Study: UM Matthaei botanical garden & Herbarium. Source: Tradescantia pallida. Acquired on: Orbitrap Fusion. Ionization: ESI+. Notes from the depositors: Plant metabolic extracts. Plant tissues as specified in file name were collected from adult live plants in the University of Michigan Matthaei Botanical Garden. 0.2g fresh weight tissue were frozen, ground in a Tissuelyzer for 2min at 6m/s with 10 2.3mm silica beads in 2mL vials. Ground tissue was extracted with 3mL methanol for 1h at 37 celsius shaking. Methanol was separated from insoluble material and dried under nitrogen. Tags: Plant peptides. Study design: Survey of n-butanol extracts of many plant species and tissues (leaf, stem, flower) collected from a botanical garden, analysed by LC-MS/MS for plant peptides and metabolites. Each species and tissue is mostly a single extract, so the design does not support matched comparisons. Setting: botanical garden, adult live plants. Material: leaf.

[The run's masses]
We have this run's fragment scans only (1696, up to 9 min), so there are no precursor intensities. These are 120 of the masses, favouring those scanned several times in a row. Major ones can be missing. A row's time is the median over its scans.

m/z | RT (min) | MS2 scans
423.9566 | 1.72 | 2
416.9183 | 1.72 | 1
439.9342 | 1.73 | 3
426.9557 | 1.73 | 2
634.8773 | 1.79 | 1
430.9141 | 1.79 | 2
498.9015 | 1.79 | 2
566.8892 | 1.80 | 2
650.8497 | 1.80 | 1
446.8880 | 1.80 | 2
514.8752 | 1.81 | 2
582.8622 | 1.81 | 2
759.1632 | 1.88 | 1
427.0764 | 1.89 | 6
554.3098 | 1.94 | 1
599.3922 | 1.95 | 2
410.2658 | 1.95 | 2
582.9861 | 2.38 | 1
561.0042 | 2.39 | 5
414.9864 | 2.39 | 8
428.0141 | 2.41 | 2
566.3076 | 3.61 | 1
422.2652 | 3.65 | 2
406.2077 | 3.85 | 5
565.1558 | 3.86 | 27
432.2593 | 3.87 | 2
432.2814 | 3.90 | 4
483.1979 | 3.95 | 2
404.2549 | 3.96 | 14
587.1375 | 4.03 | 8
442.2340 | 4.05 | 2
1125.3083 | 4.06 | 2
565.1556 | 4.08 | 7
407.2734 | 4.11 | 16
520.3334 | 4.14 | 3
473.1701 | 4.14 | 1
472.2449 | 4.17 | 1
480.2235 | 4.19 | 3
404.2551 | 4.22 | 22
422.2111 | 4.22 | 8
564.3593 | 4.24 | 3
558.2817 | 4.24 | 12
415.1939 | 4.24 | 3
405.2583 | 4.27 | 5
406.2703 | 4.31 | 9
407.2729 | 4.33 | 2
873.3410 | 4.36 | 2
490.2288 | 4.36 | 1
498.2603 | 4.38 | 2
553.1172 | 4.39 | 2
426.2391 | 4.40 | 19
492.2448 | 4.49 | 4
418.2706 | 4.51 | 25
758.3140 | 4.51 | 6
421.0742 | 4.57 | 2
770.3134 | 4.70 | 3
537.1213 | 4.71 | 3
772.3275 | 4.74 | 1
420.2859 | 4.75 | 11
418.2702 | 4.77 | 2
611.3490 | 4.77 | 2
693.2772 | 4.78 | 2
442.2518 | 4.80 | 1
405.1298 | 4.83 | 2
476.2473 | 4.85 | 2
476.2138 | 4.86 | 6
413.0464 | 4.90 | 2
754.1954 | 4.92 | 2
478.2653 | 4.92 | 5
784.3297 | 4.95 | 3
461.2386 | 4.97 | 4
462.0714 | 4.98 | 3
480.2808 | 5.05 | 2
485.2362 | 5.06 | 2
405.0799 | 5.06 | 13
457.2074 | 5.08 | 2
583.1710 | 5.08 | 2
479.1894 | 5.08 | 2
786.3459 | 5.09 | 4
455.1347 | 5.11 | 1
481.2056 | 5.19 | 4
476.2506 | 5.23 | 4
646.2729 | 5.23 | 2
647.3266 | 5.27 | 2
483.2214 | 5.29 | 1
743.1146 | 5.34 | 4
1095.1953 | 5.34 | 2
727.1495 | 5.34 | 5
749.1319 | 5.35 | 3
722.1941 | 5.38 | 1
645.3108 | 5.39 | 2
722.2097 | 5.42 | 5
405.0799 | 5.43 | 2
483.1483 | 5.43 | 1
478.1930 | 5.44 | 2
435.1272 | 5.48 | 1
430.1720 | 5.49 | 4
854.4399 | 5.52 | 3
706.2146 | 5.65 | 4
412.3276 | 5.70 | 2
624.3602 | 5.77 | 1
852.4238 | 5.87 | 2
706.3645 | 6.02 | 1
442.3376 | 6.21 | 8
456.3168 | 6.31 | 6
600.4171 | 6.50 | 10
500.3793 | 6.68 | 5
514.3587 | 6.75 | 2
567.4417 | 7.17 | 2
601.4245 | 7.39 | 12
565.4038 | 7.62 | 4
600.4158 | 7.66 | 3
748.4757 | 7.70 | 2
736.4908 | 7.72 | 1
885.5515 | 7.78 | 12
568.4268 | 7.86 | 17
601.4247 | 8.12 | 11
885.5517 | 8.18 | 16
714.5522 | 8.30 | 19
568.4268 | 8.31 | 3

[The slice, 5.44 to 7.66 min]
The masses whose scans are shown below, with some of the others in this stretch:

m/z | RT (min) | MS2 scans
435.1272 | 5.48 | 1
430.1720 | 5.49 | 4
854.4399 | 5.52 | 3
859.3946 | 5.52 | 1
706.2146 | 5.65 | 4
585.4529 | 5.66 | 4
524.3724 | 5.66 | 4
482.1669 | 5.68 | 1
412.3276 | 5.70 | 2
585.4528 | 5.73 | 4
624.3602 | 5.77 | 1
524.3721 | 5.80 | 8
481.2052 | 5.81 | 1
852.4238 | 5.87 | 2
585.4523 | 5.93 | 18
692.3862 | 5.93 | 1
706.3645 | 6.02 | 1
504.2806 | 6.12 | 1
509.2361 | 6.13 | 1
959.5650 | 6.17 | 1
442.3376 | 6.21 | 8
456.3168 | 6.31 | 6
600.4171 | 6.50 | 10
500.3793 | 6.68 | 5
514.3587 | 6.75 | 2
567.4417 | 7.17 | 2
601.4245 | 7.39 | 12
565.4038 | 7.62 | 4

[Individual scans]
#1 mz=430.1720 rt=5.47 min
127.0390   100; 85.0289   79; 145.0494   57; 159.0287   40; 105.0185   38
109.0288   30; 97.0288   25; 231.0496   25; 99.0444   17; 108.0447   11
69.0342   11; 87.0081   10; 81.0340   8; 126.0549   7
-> [M+NH4]+ of C19H24O10; a weak lead is C=CCc1ccc(OC2OC(COC(=O)CC(=O)O)C(O)C(O)C2O)c(OC)c1 or something close to it.
Ranked candidates for C19H24O10 [M+NH4]+: 0.26 C=CCc1ccc(OC2OC(COC(=O)CC(=O)O)C(O)C(O)C2O)c(OC)c1 | 0.74 not listed
Peak formulas, by exact mass: 69.0342 C4H5O+ | 81.0340 C5H5O+ | 85.0289 C4H5O2+ | 87.0081 C3H3O3+ | 97.0288 C5H5O2+ | 99.0444 C5H7O2+ | 105.0185 C3H5O4+ | 109.0288 C6H5O2+ | 127.0390 C6H7O3+ | 145.0494 C6H9O4+ | 159.0287 C6H7O5+ | 231.0496 C9H11O7+

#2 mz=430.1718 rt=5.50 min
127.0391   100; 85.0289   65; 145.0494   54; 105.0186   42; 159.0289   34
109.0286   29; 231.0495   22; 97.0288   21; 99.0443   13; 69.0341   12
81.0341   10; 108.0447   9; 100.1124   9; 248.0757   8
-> [M+NH4]+ of C19H24O10; a weak lead is C=CCc1ccc(OC2OC(COC(=O)CC(=O)O)C(O)C(O)C2O)c(OC)c1 or something close to it.
Ranked candidates for C19H24O10 [M+NH4]+: 0.26 C=CCc1ccc(OC2OC(COC(=O)CC(=O)O)C(O)C(O)C2O)c(OC)c1 | 0.74 not listed
Peak formulas, by exact mass: 69.0341 C4H5O+ | 81.0341 C5H5O+ | 85.0289 C4H5O2+ | 97.0288 C5H5O2+ | 99.0443 C5H7O2+ | 105.0186 C3H5O4+ | 109.0286 C6H5O2+ | 127.0391 C6H7O3+ | 145.0494 C6H9O4+ | 159.0289 C6H7O5+ | 231.0495 C9H11O7+

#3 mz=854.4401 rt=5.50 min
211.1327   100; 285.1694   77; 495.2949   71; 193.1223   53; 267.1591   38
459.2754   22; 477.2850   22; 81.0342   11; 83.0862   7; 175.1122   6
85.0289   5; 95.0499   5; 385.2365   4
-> Ion formula probably C39H68NO19+.
Peak formulas, by exact mass: 81.0342 C5H5O+ | 83.0862 C6H11+ | 85.0289 C4H5O2+ | 95.0499 C6H7O+ | 175.1122 C12H15O+ | 193.1223 C12H17O2+ | 211.1327 C12H19O3+ | 267.1591 C15H23O4+ | 285.1694 C15H25O5+ | 385.2365 C24H33O4+ | 459.2754 C27H39O6+ | 477.2850 C27H41O7+ | 495.2949 C27H43O8+

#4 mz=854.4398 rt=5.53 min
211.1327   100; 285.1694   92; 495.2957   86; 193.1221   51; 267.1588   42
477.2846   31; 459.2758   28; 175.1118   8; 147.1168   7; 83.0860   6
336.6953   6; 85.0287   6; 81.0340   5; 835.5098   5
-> Ion formula probably C39H68NO19+.
Peak formulas, by exact mass: 81.0340 C5H5O+ | 83.0860 C6H11+ | 85.0287 C4H5O2+ | 147.1168 C11H15+ | 175.1118 C12H15O+ | 193.1221 C12H17O2+ | 211.1327 C12H19O3+ | 267.1588 C15H23O4+ | 285.1694 C15H25O5+ | 459.2758 C27H39O6+ | 477.2846 C27H41O7+ | 495.2957 C27H43O8+

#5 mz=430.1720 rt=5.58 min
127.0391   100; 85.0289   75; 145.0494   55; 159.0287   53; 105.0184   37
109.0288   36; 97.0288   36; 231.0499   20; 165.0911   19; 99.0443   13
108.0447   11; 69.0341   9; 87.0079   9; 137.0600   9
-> C19H28NO10+; most likely C19H24O10 as [M+NH4]+. No structure assigned.
Ranked candidates for C19H24O10 [M+NH4]+: 0.26 C=CCc1ccc(OC2OC(COC(=O)CC(=O)O)C(O)C(O)C2O)c(OC)c1 | 0.74 not listed
Peak formulas, by exact mass: 69.0341 C4H5O+ | 85.0289 C4H5O2+ | 87.0079 C3H3O3+ | 97.0288 C5H5O2+ | 99.0443 C5H7O2+ | 105.0184 C3H5O4+ | 109.0288 C6H5O2+ | 127.0391 C6H7O3+ | 137.0600 C8H9O2+ | 145.0494 C6H9O4+ | 159.0287 C6H7O5+ | 165.0911 C10H13O2+ | 231.0499 C9H11O7+

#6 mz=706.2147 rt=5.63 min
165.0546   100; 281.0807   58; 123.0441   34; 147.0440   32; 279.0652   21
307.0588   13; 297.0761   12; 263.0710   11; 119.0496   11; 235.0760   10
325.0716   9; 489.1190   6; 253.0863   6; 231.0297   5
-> C36H36NO14+; most likely C36H32O14 as [M+NH4]+. No structure assigned.
Peak formulas, by exact mass: 119.0496 C8H7O+ | 123.0441 C7H7O2+ | 147.0440 C9H7O2+ | 165.0546 C9H9O3+ | 231.0297 C12H7O5+ | 235.0760 C16H11O2+ | 253.0863 C16H13O3+ | 263.0710 C17H11O3+ | 279.0652 C17H11O4+ | 281.0807 C17H13O4+ | 297.0761 C17H13O5+ | 325.0716 C18H13O6+ | 489.1190 C27H21O9+

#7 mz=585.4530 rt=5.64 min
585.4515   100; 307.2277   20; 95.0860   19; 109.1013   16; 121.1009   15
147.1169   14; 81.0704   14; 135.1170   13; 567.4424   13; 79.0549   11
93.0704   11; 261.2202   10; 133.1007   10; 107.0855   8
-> The ion is C37H61O5+.
Peak formulas, by exact mass: 79.0549 C6H7+ | 81.0704 C6H9+ | 93.0704 C7H9+ | 95.0860 C7H11+ | 107.0855 C8H11+ | 109.1013 C8H13+ | 121.1009 C9H13+ | 133.1007 C10H13+ | 135.1170 C10H15+ | 147.1169 C11H15+ | 307.2277 C19H31O3+ | 567.4424 C37H59O4+ | 585.4515 precursor

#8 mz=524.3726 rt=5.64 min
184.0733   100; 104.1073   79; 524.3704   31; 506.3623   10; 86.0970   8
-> Fragments are those of a lysophosphatidylcholine. Mass fits LPC 18:0, C26H54NO7P, as [M+H]+.
Peak formulas, by exact mass: 86.0970 C5H12N+ | 104.1073 C5H14NO+ | 184.0733 C5H15NO4P+ | 506.3623 C26H53NO6P+ | 524.3704 precursor

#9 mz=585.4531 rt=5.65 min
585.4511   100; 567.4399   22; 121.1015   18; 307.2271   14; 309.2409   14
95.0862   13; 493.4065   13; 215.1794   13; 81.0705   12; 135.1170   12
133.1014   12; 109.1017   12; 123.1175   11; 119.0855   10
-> The ion is C37H61O5+.
Peak formulas, by exact mass: 81.0705 C6H9+ | 95.0862 C7H11+ | 109.1017 C8H13+ | 119.0855 C9H11+ | 121.1015 C9H13+ | 123.1175 C9H15+ | 133.1014 C10H13+ | 135.1170 C10H15+ | 215.1794 C16H23+ | 307.2271 C19H31O3+ | 493.4065 C34H53O2+ | 567.4399 C37H59O4+ | 585.4511 precursor

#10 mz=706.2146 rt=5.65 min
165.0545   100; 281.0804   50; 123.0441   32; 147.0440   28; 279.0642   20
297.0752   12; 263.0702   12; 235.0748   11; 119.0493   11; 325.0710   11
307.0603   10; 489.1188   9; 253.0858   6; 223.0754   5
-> C36H36NO14+; most likely C36H32O14 as [M+NH4]+. No structure assigned.
Peak formulas, by exact mass: 119.0493 C8H7O+ | 123.0441 C7H7O2+ | 147.0440 C9H7O2+ | 165.0545 C9H9O3+ | 223.0754 C15H11O2+ | 235.0748 C16H11O2+ | 253.0858 C16H13O3+ | 263.0702 C17H11O3+ | 281.0804 C17H13O4+ | 297.0752 C17H13O5+ | 307.0603 C18H11O5+ | 325.0710 C18H13O6+ | 489.1188 C27H21O9+

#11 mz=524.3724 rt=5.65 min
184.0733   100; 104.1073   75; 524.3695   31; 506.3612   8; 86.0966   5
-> [M+H]+ of LPC 18:0, C26H54NO7P (rule-based lipid annotation).
Peak formulas, by exact mass: 86.0966 C5H12N+ | 104.1073 C5H14NO+ | 184.0733 C5H15NO4P+ | 506.3612 C26H53NO6P+ | 524.3695 precursor

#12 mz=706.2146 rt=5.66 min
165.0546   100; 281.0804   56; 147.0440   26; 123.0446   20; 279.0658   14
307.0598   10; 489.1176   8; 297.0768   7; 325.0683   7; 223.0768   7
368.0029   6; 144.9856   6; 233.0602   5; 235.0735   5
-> C36H36NO14+; most likely C36H32O14 as [M+NH4]+. No structure assigned.
Peak formulas, by exact mass: 123.0446 C7H7O2+ | 147.0440 C9H7O2+ | 165.0546 C9H9O3+ | 233.0602 C16H9O2+ | 279.0658 C17H11O4+ | 281.0804 C17H13O4+ | 297.0768 C17H13O5+ | 307.0598 C18H11O5+ | 489.1176 C27H21O9+

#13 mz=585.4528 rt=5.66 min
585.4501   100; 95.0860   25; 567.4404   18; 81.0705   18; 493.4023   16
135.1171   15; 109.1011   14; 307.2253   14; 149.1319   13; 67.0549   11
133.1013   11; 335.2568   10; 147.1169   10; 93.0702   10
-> C37H61O5+; most likely C37H60O5 as [M+H]+. No structure assigned.
Peak formulas, by exact mass: 67.0549 C5H7+ | 81.0705 C6H9+ | 93.0702 C7H9+ | 95.0860 C7H11+ | 109.1011 C8H13+ | 133.1013 C10H13+ | 135.1171 C10H15+ | 147.1169 C11H15+ | 149.1319 C11H17+ | 567.4404 C37H59O4+ | 585.4501 precursor

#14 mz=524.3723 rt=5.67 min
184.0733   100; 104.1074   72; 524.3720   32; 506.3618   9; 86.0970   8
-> lysophosphatidylcholine; LPC 18:0; C26H54NO7P; [M+H]+.
Peak formulas, by exact mass: 86.0970 C5H12N+ | 104.1074 C5H14NO+ | 184.0733 C5H15NO4P+ | 506.3618 C26H53NO6P+ | 524.3720 precursor

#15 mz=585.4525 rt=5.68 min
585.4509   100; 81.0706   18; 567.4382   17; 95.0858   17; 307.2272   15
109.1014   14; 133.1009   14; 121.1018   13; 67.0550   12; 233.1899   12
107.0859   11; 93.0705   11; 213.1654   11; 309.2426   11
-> Ion formula probably C37H61O5+.
Peak formulas, by exact mass: 67.0550 C5H7+ | 81.0706 C6H9+ | 93.0705 C7H9+ | 95.0858 C7H11+ | 107.0859 C8H11+ | 109.1014 C8H13+ | 121.1018 C9H13+ | 133.1009 C10H13+ | 233.1899 C16H25O+ | 307.2272 C19H31O3+ | 309.2426 C19H33O3+ | 585.4509 precursor

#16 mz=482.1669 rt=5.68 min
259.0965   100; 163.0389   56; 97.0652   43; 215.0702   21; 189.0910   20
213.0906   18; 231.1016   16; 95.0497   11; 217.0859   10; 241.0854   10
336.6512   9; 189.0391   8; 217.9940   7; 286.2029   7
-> Ion formula probably C22H28NO11+. This scan alone may not settle the call.
Peak formulas, by exact mass: 95.0497 C6H7O+ | 97.0652 C6H9O+ | 163.0389 C9H7O3+ | 189.0391 C7H9O6+ | 189.0910 C12H13O2+ | 213.0906 C14H13O2+ | 215.0702 C13H11O3+ | 217.0859 C13H13O3+ | 217.9940 C6H4NO8+ | 231.1016 C14H15O3+ | 241.0854 C15H13O3+ | 259.0965 C15H15O4+

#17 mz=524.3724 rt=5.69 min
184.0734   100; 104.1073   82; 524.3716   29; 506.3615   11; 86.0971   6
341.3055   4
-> LPC 18:0, C26H54NO7P, [M+H]+; lysophosphatidylcholine by its class-specific fragments. The spectrum gives chain length, not branching or attachment site.
Peak formulas, by exact mass: 86.0971 C5H12N+ | 104.1073 C5H14NO+ | 184.0734 C5H15NO4P+ | 341.3055 C21H41O3+ | 506.3615 C26H53NO6P+ | 524.3716 precursor

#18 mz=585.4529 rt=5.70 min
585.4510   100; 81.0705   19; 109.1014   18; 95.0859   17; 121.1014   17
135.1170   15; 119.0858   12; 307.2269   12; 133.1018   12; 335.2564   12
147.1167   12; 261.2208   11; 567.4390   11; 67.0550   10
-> Ion formula probably C37H61O5+.
Peak formulas, by exact mass: 67.0550 C5H7+ | 81.0705 C6H9+ | 95.0859 C7H11+ | 109.1014 C8H13+ | 119.0858 C9H11+ | 121.1014 C9H13+ | 133.1018 C10H13+ | 135.1170 C10H15+ | 147.1167 C11H15+ | 261.2208 C18H29O+ | 307.2269 C19H31O3+ | 585.4510 precursor

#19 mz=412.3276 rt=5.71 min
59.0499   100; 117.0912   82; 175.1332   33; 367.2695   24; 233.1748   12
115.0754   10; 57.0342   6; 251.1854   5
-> C20H46NO7+; most likely C20H42O7 as [M+NH4]+. No structure assigned.
Ranked candidates for C20H42O7 [M+NH4]+: 0.24 CCOC(C)COC(C)COC(C)COC(C)COC(C)COC(C)CO | 0.20 CCOCC(C)OCC(C)OCC(C)OCC(C)OCC(C)OCC(C)O | 0.56 not listed
Peak formulas, by exact mass: 57.0342 C3H5O+ | 59.0499 C3H7O+ | 115.0754 C6H11O2+ | 117.0912 C6H13O2+ | 175.1332 C9H19O3+ | 251.1854 C12H27O5+ | 367.2695 C18H39O7+

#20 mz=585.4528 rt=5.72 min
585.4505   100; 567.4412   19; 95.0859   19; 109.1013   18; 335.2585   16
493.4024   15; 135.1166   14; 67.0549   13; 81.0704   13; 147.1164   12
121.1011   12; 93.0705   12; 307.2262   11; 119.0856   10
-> The ion is C37H61O5+.
Peak formulas, by exact mass: 67.0549 C5H7+ | 81.0704 C6H9+ | 93.0705 C7H9+ | 95.0859 C7H11+ | 109.1013 C8H13+ | 119.0856 C9H11+ | 121.1011 C9H13+ | 135.1166 C10H15+ | 147.1164 C11H15+ | 307.2262 C19H31O3+ | 335.2585 C21H35O3+ | 567.4412 C37H59O4+ | 585.4505 precursor

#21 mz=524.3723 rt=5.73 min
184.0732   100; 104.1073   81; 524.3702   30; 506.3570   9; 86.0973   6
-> Fragments are those of a lysophosphatidylcholine. Mass fits LPC 18:0, C26H54NO7P, as [M+H]+. Branching and the place of the chain on the backbone are not determined.
Peak formulas, by exact mass: 86.0973 C5H12N+ | 104.1073 C5H14NO+ | 184.0732 C5H15NO4P+ | 524.3702 precursor

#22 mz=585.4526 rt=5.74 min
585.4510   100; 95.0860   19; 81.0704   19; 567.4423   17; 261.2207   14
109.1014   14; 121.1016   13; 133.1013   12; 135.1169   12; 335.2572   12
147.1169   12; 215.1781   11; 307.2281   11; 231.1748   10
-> The ion is C37H61O5+. Likely class: Glycerolipids.
Peak formulas, by exact mass: 81.0704 C6H9+ | 95.0860 C7H11+ | 109.1014 C8H13+ | 121.1016 C9H13+ | 133.1013 C10H13+ | 135.1169 C10H15+ | 147.1169 C11H15+ | 231.1748 C16H23O+ | 261.2207 C18H29O+ | 307.2281 C19H31O3+ | 335.2572 C21H35O3+ | 567.4423 C37H59O4+ | 585.4510 precursor

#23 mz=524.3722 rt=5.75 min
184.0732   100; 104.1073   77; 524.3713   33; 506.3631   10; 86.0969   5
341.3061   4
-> Level 3: LPC 18:0 | C26H54NO7P | [M+H]+.
Peak formulas, by exact mass: 86.0969 C5H12N+ | 104.1073 C5H14NO+ | 184.0732 C5H15NO4P+ | 341.3061 C21H41O3+ | 506.3631 C26H53NO6P+ | 524.3713 precursor

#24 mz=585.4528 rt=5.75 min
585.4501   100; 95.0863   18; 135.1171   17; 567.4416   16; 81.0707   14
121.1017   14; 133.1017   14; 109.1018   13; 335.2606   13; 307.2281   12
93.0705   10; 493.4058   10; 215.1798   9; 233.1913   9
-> Ion formula probably C37H61O5+.
Peak formulas, by exact mass: 81.0707 C6H9+ | 93.0705 C7H9+ | 95.0863 C7H11+ | 109.1018 C8H13+ | 121.1017 C9H13+ | 133.1017 C10H13+ | 135.1171 C10H15+ | 215.1798 C16H23+ | 233.1913 C16H25O+ | 307.2281 C19H31O3+ | 493.4058 C34H53O2+ | 567.4416 C37H59O4+ | 585.4501 precursor

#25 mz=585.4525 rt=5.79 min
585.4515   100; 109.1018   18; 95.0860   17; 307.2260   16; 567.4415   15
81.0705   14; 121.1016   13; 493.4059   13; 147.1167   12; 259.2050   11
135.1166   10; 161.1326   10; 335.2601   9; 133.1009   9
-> Ion formula probably C37H61O5+.
Peak formulas, by exact mass: 81.0705 C6H9+ | 95.0860 C7H11+ | 109.1018 C8H13+ | 121.1016 C9H13+ | 133.1009 C10H13+ | 135.1166 C10H15+ | 147.1167 C11H15+ | 161.1326 C12H17+ | 259.2050 C18H27O+ | 335.2601 C21H35O3+ | 493.4059 C34H53O2+ | 567.4415 C37H59O4+ | 585.4515 precursor

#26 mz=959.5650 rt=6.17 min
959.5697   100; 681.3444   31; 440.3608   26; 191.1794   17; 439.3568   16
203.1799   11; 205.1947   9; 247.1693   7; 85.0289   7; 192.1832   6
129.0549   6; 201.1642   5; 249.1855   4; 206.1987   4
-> Low-mass fragments fit 129.0549 C6H9O3+, 85.0289 C4H5O2+.

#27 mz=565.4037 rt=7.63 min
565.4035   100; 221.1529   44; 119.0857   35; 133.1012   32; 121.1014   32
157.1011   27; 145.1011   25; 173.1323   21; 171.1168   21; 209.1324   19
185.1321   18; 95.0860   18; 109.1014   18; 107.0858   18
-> The ion is C40H53O2+. Likely class: Prenol lipids.
Peak formulas, by exact mass: 95.0860 C7H11+ | 107.0858 C8H11+ | 109.1014 C8H13+ | 119.0857 C9H11+ | 121.1014 C9H13+ | 133.1012 C10H13+ | 145.1011 C11H13+ | 157.1011 C12H13+ | 171.1168 C13H15+ | 173.1323 C13H17+ | 185.1321 C14H17+ | 209.1324 C16H17+ | 565.4035 precursor

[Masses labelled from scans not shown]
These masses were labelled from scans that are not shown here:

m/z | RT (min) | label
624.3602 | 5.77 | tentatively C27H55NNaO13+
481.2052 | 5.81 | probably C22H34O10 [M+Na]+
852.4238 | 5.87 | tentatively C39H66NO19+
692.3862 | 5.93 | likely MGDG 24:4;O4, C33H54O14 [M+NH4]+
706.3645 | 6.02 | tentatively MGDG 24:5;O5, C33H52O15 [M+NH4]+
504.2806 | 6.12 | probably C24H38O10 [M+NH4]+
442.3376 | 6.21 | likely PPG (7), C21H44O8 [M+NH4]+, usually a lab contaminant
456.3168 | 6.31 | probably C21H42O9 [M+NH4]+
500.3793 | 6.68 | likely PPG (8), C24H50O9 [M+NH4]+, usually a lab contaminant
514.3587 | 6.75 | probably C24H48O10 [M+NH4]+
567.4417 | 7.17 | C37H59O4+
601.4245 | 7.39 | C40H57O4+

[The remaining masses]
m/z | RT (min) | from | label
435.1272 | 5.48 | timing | probably [M+Na]+ of the molecule that gives 430.1720 (C19H24O10)
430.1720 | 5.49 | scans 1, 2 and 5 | tentatively C=CCc1ccc(OC2OC(COC(=O)CC(=O)O)C(O)C(O)C2O)c(OC)c1 or an isomer, C19H24O10 [M+NH4]+
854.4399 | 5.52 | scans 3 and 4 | tentatively C39H68NO19+
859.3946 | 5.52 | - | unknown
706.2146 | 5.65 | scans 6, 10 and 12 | probably C36H32O14 [M+NH4]+
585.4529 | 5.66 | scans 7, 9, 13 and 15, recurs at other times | probably C37H60O5 [M+H]+ (perhaps background, or a peak's tail)
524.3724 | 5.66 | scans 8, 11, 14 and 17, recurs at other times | LPC 18:0, C26H54NO7P [M+H]+ (perhaps background, or a peak's tail)
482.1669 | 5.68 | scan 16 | tentatively C22H28NO11+
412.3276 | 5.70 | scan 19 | probably C20H42O7 [M+NH4]+
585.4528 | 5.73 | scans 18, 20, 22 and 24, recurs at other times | tentatively C37H61O5+ (perhaps background, or a peak's tail)
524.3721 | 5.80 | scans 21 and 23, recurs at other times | LPC 18:0, C26H54NO7P [M+H]+ (perhaps background, or a peak's tail)
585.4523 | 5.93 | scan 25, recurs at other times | tentatively C37H61O5+ (perhaps background, or a peak's tail)
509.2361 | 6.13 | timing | probably [M+Na]+ of the molecule that gives 504.2806 (C24H38O10)
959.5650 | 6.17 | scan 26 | unknown
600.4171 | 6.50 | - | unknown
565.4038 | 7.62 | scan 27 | C40H53O2+

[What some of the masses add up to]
- At 5.49 min, 2 masses probably come from one molecule, tentatively C=CCc1ccc(OC2OC(COC(=O)CC(=O)O)C(O)C(O)C2O)c(OC)c1 or an isomer (C19H24O10): 430.1720 [M+NH4]+ and 435.1272 [M+Na]+.
- At 6.12 min, 2 masses probably come from one molecule, C24H38O10: 504.2806 [M+NH4]+ and 509.2361 [M+Na]+.